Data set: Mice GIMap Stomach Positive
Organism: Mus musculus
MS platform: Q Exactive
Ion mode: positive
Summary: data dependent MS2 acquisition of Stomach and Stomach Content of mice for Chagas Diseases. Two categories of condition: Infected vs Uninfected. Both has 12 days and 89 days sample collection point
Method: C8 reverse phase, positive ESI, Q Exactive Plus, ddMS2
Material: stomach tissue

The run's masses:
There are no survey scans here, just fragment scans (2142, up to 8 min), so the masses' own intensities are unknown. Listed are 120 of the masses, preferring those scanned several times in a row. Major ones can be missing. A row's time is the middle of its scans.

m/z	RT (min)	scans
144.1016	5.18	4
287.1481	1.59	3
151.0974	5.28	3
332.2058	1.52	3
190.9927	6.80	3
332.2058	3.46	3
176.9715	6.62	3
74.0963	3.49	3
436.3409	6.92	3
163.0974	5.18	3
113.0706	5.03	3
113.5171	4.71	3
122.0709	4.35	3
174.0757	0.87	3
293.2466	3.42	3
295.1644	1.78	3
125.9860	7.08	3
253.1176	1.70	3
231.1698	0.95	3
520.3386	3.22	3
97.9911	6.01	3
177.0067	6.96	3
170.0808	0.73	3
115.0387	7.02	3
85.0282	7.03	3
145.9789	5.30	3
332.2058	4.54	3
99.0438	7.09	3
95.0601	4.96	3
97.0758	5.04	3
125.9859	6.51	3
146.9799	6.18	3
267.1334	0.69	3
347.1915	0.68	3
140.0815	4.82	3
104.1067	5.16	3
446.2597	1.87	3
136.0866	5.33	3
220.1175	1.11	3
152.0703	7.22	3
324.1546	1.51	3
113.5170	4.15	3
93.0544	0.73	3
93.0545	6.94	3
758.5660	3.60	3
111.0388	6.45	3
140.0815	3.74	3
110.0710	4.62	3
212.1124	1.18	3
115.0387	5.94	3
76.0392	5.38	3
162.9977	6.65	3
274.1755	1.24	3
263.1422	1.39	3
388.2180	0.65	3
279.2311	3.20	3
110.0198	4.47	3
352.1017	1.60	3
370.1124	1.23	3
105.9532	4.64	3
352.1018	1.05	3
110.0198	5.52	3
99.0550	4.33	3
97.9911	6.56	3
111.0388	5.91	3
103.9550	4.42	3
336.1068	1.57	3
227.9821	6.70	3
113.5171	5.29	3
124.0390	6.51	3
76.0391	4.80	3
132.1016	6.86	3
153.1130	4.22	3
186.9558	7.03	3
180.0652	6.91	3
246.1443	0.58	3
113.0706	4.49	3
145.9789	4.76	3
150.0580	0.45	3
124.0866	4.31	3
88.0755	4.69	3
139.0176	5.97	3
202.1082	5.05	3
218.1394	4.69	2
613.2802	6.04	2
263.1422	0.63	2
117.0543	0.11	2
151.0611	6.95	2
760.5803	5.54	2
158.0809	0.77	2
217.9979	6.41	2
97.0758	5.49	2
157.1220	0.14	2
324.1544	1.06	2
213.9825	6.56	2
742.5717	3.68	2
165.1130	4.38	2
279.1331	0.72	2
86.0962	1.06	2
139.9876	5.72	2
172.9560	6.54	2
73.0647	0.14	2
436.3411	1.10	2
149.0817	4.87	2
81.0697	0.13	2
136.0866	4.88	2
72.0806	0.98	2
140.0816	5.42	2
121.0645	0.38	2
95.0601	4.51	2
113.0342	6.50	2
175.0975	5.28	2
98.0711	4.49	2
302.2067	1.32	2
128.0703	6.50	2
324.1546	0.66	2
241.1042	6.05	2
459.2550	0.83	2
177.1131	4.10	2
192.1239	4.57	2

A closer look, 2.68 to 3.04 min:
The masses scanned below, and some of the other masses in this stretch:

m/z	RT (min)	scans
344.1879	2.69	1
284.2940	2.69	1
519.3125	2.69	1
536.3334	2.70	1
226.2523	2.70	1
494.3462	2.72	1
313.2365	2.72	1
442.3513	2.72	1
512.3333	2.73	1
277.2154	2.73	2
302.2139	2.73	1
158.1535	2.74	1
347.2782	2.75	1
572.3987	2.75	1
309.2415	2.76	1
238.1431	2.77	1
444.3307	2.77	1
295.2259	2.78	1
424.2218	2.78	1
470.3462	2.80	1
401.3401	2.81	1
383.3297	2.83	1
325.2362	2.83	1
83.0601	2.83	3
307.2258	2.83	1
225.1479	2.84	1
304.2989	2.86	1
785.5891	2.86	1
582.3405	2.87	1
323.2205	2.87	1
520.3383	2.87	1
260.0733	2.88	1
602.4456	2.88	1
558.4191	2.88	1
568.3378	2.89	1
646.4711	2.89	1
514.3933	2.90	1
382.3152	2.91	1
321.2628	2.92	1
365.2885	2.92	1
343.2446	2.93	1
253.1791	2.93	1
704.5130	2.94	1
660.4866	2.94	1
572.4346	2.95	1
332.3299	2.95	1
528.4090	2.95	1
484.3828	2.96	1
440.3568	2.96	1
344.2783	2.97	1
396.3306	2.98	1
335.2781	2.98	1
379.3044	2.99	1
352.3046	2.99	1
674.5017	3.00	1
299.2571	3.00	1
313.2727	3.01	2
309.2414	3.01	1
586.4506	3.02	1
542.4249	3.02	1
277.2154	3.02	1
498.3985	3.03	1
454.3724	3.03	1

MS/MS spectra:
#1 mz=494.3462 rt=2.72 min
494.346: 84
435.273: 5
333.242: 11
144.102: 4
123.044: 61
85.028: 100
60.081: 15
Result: [M+H]+ of CAR 21:4;O2, C28H47NO6 (rule-based lipid annotation). The places of the oxygens and of any double bond are not determined.

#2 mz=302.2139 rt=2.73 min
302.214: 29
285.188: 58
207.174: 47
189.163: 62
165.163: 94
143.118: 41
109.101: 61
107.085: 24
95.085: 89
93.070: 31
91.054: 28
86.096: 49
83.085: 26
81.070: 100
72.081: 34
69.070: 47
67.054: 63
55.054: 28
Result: Ion formula probably C16H32NO2S+. Estimated probability 0.81.

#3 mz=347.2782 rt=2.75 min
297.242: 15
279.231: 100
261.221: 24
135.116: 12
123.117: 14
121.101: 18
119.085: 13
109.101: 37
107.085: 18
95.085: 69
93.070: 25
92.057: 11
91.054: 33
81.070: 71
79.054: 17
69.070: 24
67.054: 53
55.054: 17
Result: Assigned ions: 279.231 C18H31O2+, 95.085 C7H11+, 81.070 C6H9+. C19H39O5+; most likely C19H38O5 as [M+H]+. No structure assigned. Estimated probability 0.97. Likely class: Fatty Acyls.
Possible structures for C19H38O5 [M+H]+ (probability):
- methyl 9,10,18-trihydroxyoctadecanoate, COC(=O)CCCCCCCC(O)C(O)CCCCCCCCO (4%)
- 9,18-dihydroxy-10-methoxyoctadecanoic acid, COC(CCCCCCCCO)C(O)CCCCCCCC(=O)O (4%)
- 10,18-dihydroxy-9-methoxyoctadecanoic acid, COC(CCCCCCCC(=O)O)C(O)CCCCCCCCO (4%)
- none of these (88%)

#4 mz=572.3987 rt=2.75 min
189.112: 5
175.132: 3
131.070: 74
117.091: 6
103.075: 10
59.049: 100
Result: C27H58NO11+; most likely C27H54O11 as [M+NH4]+. No structure assigned. Estimated probability 0.98.
Possible structures for C27H54O11 [M+NH4]+ (probability):
- CC(O)COC(C)COC(C)COC(C)COC(C)COC(C)COC(C)COC(C)COC(C)C(=O)O (in silico) (10%)
- CC(O)COC(C)COC(C)COC(C)C(=O)OC(C)COC(C)COC(C)COC(C)COC(C)CO (8%)
- CC(O)COC(C)COC(C)COC(C)COC(C)COC(C)COC(C)COC(C)COCCC(=O)O (7%)
- none of these (75%)

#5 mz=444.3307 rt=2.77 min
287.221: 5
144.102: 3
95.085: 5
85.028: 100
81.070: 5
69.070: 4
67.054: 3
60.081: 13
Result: acylcarnitine; CAR 17:1;O2; C24H45NO6; [M+H]+. The places of the oxygens and of any double bond are not determined.

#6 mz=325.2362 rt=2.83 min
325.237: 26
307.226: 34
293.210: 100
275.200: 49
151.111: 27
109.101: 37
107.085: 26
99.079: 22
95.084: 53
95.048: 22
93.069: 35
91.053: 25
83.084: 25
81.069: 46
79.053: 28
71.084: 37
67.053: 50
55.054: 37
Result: C19H33O4+; most likely C19H32O4 as [M+H]+. No structure assigned. Estimated probability 0.95. Likely class: Fatty Acyls.

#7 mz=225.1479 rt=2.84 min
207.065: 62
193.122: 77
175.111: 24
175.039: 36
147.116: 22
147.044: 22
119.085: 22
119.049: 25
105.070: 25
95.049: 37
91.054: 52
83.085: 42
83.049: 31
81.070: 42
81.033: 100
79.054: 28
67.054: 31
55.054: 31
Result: C13H21O3+; most likely C13H20O3 as [M+H]+. No structure assigned. Estimated probability 0.95.
Possible structures for C13H20O3 [M+H]+ (probability):
- methyl 8-(furan-2-yl)octanoate, COC(=O)CCCCCCCc1ccco1 (46%)
- 1-(furan-2-yl)-6-methoxy-6-methylheptan-3-one, COC(C)(C)CCC(=O)CCc1ccco1 (4%)
- none of these (50%)

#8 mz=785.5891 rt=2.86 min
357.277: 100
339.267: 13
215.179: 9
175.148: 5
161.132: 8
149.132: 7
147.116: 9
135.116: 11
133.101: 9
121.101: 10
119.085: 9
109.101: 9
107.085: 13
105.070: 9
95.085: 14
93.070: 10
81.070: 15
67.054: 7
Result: The ion is C48H81O8+. Estimated probability 1.00. Likely class: Steroids and steroid derivatives.

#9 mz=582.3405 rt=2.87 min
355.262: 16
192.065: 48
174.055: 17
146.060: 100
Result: C34H48NO7+; most likely C34H47NO7 as [M+H]+. No structure assigned. Estimated probability 0.98. Likely class: Steroids and steroid derivatives.
Possible structures for C34H47NO7 [M+H]+ (probability):
- CC(CCC(=O)O)C1CCC2C3C(O)CC4CC(OC(=O)CC5C(=O)Nc6ccccc65)CCC4(C)C3CC(O)C12C (in silico) (17%)
- none of these (83%)

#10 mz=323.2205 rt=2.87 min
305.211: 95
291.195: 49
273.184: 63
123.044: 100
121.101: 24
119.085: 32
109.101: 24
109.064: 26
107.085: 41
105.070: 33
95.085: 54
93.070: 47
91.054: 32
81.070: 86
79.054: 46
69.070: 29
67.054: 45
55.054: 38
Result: Fragment formulas: 305.211 C19H29O3+, 273.184 C18H25O2+, 123.044 C7H7O2+, 81.070 C6H9+. The ion is C19H31O4+. Estimated probability 0.99.

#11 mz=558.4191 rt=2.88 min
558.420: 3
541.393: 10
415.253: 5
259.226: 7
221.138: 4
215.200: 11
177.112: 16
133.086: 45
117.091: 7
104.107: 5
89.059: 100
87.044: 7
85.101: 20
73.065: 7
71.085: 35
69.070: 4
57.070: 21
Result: The ion is C27H60NO10+. Estimated probability 1.00. Likely class: Organooxygen compounds.

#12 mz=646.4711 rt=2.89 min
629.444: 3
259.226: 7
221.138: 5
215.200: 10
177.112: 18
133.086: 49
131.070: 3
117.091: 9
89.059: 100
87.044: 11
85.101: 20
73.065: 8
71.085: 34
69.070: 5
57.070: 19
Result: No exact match. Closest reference: Polidocanol, CCCCCCCCCCCCOCCOCCOCCOCCOCCOCCOCCOCCOCCO ([M+NH4]+ 600.4681), shifted by +46.0055 (+CH2O2). That gives C31H64O12 ([M+NH4]+). The scaffold is a hypothesis.

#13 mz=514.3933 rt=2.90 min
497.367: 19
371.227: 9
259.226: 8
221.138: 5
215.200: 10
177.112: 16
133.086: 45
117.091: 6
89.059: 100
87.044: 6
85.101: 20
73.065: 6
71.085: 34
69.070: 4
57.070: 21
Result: C25H56NO9+; most likely C25H52O9 as [M+NH4]+. No structure assigned. Estimated probability 0.94. Likely class: Organooxygen compounds.
Possible structures for C25H52O9 [M+NH4]+ (probability):
- CCCCCCCCCOCCOCCOCCOCCOCCOCCOCCOCCO (46%)
- CC(C)CCCCCCOCCOCCOCCOCCOCCOCCOCCOCCO (in silico) (3%)
- none of these (51%)

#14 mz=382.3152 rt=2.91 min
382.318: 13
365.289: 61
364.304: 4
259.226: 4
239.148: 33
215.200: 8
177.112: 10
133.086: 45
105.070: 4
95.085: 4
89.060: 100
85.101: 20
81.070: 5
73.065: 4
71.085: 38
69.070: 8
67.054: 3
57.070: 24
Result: Neutral losses: NH3 to 365.289. Fragment formulas: 365.289 C19H41O6+, 133.086 C6H13O3+, 89.060 C4H9O2+. [M+NH4]+ of C19H40O6; a weak lead is 3,6,9,12,15-Pentaoxatetracosan-1-ol, CCCCCCCCCOCCOCCOCCOCCOCCO or something close to it. Estimated probability 0.51. Likely class: Organooxygen compounds.
Possible structures for C19H40O6 [M+NH4]+ (probability):
- 3,6,9,12,15-Pentaoxatetracosan-1-ol, CCCCCCCCCOCCOCCOCCOCCOCCO (31%)
- CC(C)CCCCCCOCCOCCOCCOCCOCCO (6%)
- CCC(C)CCCCCOCCOCCOCCOCCOCCO (5%)
- none of these (58%)

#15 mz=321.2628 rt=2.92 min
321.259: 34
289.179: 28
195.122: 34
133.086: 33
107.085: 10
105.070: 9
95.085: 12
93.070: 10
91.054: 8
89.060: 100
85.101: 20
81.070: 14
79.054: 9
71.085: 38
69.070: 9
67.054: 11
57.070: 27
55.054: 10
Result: Ion formula probably C17H37O5+. Another ion of the same compound would help confirm this. Estimated probability 0.81.

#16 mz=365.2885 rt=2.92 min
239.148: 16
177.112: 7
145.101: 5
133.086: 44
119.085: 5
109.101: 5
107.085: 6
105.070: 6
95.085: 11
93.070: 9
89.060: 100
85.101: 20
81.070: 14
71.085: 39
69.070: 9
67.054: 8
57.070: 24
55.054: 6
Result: Appears at about the same time as scan 14, and the two masses fit one molecule, C19H40O6, as [M+NH4]+ there and [M+H]+ here. That would make the ion C19H41O6+.

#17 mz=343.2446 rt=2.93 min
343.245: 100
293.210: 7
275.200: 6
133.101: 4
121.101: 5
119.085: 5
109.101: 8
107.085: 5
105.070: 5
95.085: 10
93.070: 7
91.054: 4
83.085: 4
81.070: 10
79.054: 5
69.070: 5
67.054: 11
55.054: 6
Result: C17H36NaO5+; most likely C17H36O5 as [M+Na]+. No structure assigned. Estimated probability 0.86. Likely class: Organooxygen compounds. Another ion of the same compound would help confirm this.

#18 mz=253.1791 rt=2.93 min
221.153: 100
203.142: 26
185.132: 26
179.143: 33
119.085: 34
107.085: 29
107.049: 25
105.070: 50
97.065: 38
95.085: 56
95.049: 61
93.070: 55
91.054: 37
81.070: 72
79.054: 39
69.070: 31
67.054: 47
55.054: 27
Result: C15H25O3+; most likely C15H24O3 as [M+H]+. No structure assigned. Estimated probability 0.76.

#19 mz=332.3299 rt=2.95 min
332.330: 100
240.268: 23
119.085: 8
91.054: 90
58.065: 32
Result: [M]+ of C23H42N: Benzyl-dimethyl-tetradecylammonium, CCCCCCCCCCCCCC[N+](C)(C)Cc1ccccc1, or an isomer much like it. Estimated probability 0.96. Likely class: Benzene and substituted derivatives.

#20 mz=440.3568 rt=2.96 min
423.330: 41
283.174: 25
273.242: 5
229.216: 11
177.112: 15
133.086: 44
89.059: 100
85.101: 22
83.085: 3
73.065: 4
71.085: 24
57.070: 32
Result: Neutral losses: NH3 to 423.330. [M+NH4]+ of C22H46O7; a weak lead is CCCCCCCCCCOCCOCCOCCOCCOCCOCCO or something close to it. Estimated probability 0.64. Likely class: Organooxygen compounds.

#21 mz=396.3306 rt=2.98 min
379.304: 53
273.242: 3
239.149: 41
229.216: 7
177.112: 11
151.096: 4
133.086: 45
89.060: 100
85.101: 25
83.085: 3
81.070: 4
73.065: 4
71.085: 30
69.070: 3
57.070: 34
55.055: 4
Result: Neutral losses: NH3 to 379.304. [M+NH4]+ of C20H42O6; a weak lead is 2-[2-[2-[2-(2-decoxyethoxy)ethoxy]ethoxy]ethoxy]ethanol, CCCCCCCCCCOCCOCCOCCOCCOCCO or something close to it. Estimated probability 0.52. Likely class: Organooxygen compounds.

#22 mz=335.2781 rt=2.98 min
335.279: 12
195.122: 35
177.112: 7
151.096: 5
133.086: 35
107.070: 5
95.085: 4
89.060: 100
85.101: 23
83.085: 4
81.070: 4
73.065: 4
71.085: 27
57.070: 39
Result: The ion is C18H39O5+. Estimated probability 1.00. Likely class: Organooxygen compounds.

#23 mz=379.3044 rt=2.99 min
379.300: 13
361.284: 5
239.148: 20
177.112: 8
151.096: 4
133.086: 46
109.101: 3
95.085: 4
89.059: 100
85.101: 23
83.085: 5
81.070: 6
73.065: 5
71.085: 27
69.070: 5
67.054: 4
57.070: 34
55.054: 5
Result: Elutes with scan 21, and the two masses fit one molecule, C20H42O6, as [M+NH4]+ there and [M+H]+ here. So this ion is probably C20H43O6+.

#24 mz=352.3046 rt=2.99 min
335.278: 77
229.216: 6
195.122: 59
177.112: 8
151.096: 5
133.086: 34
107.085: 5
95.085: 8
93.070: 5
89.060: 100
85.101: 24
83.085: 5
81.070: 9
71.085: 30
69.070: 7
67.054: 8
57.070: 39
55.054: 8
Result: C18H42NO5+; most likely C18H38O5 as [M+NH4]+. No structure assigned. Estimated probability 0.94. Likely class: Organooxygen compounds.
Possible structures for C18H38O5 [M+NH4]+ (probability):
- 2-[2-[2-(2-decoxyethoxy)ethoxy]ethoxy]ethanol, CCCCCCCCCCOCCOCCOCCOCCO (37%)
- 2-[2-[2-[2-(8-methylnonoxy)ethoxy]ethoxy]ethoxy]ethanol, CC(C)CCCCCCCOCCOCCOCCOCCO (5%)
- none of these (58%)

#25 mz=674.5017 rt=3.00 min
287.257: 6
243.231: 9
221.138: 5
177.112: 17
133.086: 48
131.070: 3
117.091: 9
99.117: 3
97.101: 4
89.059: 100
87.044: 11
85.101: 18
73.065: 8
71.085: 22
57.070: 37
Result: [M+NH4]+ of C33H68O12; a weak lead is CCCCCCCCCCCOCCOCCOCCOCCOCCOCCOCCOCCOCCOCCOCCO or something close to it. Estimated probability 0.65. Likely class: Organooxygen compounds.

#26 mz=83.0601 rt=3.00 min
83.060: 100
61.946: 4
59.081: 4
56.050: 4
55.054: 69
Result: C4H7N2+; most likely C4H6N2 as [M+H]+. No structure assigned.

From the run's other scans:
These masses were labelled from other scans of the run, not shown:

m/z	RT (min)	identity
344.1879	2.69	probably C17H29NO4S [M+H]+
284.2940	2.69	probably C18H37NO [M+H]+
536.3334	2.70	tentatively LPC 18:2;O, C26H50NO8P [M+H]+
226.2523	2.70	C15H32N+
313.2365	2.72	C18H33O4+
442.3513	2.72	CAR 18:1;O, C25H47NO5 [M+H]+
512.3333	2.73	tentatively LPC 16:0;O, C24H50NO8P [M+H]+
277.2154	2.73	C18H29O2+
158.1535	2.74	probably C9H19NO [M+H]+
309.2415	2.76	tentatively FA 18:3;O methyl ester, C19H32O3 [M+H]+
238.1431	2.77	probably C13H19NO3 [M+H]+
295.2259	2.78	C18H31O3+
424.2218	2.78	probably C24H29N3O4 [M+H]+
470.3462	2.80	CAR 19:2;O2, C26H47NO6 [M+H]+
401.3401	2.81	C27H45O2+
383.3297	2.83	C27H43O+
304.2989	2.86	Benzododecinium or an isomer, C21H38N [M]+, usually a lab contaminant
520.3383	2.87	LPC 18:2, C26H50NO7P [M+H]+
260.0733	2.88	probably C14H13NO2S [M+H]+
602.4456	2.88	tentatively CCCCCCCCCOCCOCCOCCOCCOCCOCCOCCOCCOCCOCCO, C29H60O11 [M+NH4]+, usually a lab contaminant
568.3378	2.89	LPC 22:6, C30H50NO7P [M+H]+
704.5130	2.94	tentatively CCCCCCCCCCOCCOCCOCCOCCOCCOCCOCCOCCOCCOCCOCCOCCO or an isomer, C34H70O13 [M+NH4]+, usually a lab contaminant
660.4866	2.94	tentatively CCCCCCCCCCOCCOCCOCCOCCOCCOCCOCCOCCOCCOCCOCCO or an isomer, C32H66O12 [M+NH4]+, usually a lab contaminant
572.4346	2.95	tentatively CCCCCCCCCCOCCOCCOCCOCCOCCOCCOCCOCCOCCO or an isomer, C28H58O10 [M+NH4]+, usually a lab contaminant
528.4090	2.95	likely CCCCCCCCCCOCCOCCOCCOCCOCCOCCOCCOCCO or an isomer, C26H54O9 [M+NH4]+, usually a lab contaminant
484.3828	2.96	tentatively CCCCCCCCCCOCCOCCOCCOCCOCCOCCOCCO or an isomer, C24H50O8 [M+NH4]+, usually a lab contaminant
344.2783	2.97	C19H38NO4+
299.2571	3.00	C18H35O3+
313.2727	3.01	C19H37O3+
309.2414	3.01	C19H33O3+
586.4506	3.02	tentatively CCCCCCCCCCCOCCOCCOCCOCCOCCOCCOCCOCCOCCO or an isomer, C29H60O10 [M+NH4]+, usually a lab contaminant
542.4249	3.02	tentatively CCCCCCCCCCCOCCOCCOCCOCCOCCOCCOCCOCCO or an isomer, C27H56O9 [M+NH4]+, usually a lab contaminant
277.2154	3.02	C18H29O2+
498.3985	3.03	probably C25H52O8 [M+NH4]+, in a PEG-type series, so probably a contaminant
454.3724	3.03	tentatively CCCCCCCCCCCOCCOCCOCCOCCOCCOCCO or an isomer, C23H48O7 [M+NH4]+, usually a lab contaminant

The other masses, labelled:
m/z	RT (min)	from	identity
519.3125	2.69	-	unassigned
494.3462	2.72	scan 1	CAR 21:4;O2, C28H47NO6 [M+H]+
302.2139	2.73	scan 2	tentatively C16H32NO2S+
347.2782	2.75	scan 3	probably C19H38O5 [M+H]+
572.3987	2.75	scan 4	probably C27H54O11 [M+NH4]+
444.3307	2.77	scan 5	CAR 17:1;O2, C24H45NO6 [M+H]+
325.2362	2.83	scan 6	probably C19H32O4 [M+H]+
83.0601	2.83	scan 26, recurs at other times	probably C4H6N2 [M+H]+ (perhaps background, or a peak's tail)
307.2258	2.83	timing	probably [M+H-H2O]+ of the molecule that gives 325.2362 (C19H32O4)
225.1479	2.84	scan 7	probably C13H20O3 [M+H]+
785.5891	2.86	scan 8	C48H81O8+
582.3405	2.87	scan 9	probably C34H47NO7 [M+H]+
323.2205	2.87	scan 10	C19H31O4+
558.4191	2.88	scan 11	C27H60NO10+, in a PEG-type series, so probably a contaminant
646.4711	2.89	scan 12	probably C31H64O12 [M+NH4]+, in a PEG-type series, so probably a contaminant
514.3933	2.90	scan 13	probably C25H52O9 [M+NH4]+, in a PEG-type series, so probably a contaminant
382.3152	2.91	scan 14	tentatively 3,6,9,12,15-Pentaoxatetracosan-1-ol or an isomer, C19H40O6 [M+NH4]+, usually a lab contaminant
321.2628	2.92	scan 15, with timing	probably [M+H]+ of the molecule that gives 343.2446 (C17H36O5)
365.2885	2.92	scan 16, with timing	probably [M+H]+ of the molecule that gives 382.3152 (tentatively 3,6,9,12,15-Pentaoxatetracosan-1-ol or an isomer), usually a lab contaminant
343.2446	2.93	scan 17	probably C17H36O5 [M+Na]+
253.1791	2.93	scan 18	probably C15H24O3 [M+H]+
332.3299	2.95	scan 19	Benzyl-dimethyl-tetradecylammonium or an isomer, C23H42N [M]+, usually a lab contaminant
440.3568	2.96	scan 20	tentatively CCCCCCCCCCOCCOCCOCCOCCOCCOCCO or an isomer, C22H46O7 [M+NH4]+, usually a lab contaminant
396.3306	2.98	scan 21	tentatively 2-[2-[2-[2-(2-decoxyethoxy)ethoxy]ethoxy]ethoxy]ethanol or an isomer, C20H42O6 [M+NH4]+, usually a lab contaminant
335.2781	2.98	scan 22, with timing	probably [M+H]+ of the molecule that gives 352.3046 (C18H38O5), in a PEG-type series, so probably a contaminant
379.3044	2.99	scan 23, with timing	probably [M+H]+ of the molecule that gives 396.3306 (C20H42O6), usually a lab contaminant
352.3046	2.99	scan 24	probably C18H38O5 [M+NH4]+, in a PEG-type series, so probably a contaminant
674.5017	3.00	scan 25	tentatively CCCCCCCCCCCOCCOCCOCCOCCOCCOCCOCCOCCOCCOCCOCCO or an isomer, C33H68O12 [M+NH4]+, usually a lab contaminant

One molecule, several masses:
- At 2.83 min, 2 masses probably come from one molecule, C19H32O4: 325.2362 [M+H]+ and 307.2258 [M+H-H2O]+.
- At 2.91 min, 2 masses probably come from one molecule, tentatively 3,6,9,12,15-Pentaoxatetracosan-1-ol or an isomer (C19H40O6), usually a lab contaminant: 382.3152 [M+NH4]+ and 365.2885 [M+H]+.
- At 2.93 min, 2 masses probably come from one molecule, C17H36O5: 343.2446 [M+Na]+ and 321.2628 [M+H]+.
- At 2.98 min, 2 masses probably come from one molecule, tentatively 2-[2-[2-[2-(2-decoxyethoxy)ethoxy]ethoxy]ethoxy]ethanol or an isomer (C20H42O6), usually a lab contaminant: 396.3306 [M+NH4]+ and 379.3044 [M+H]+.
- At 2.99 min, 2 masses probably come from one molecule, C18H38O5, in a PEG-type series, so probably a contaminant: 352.3046 [M+NH4]+ and 335.2781 [M+H]+.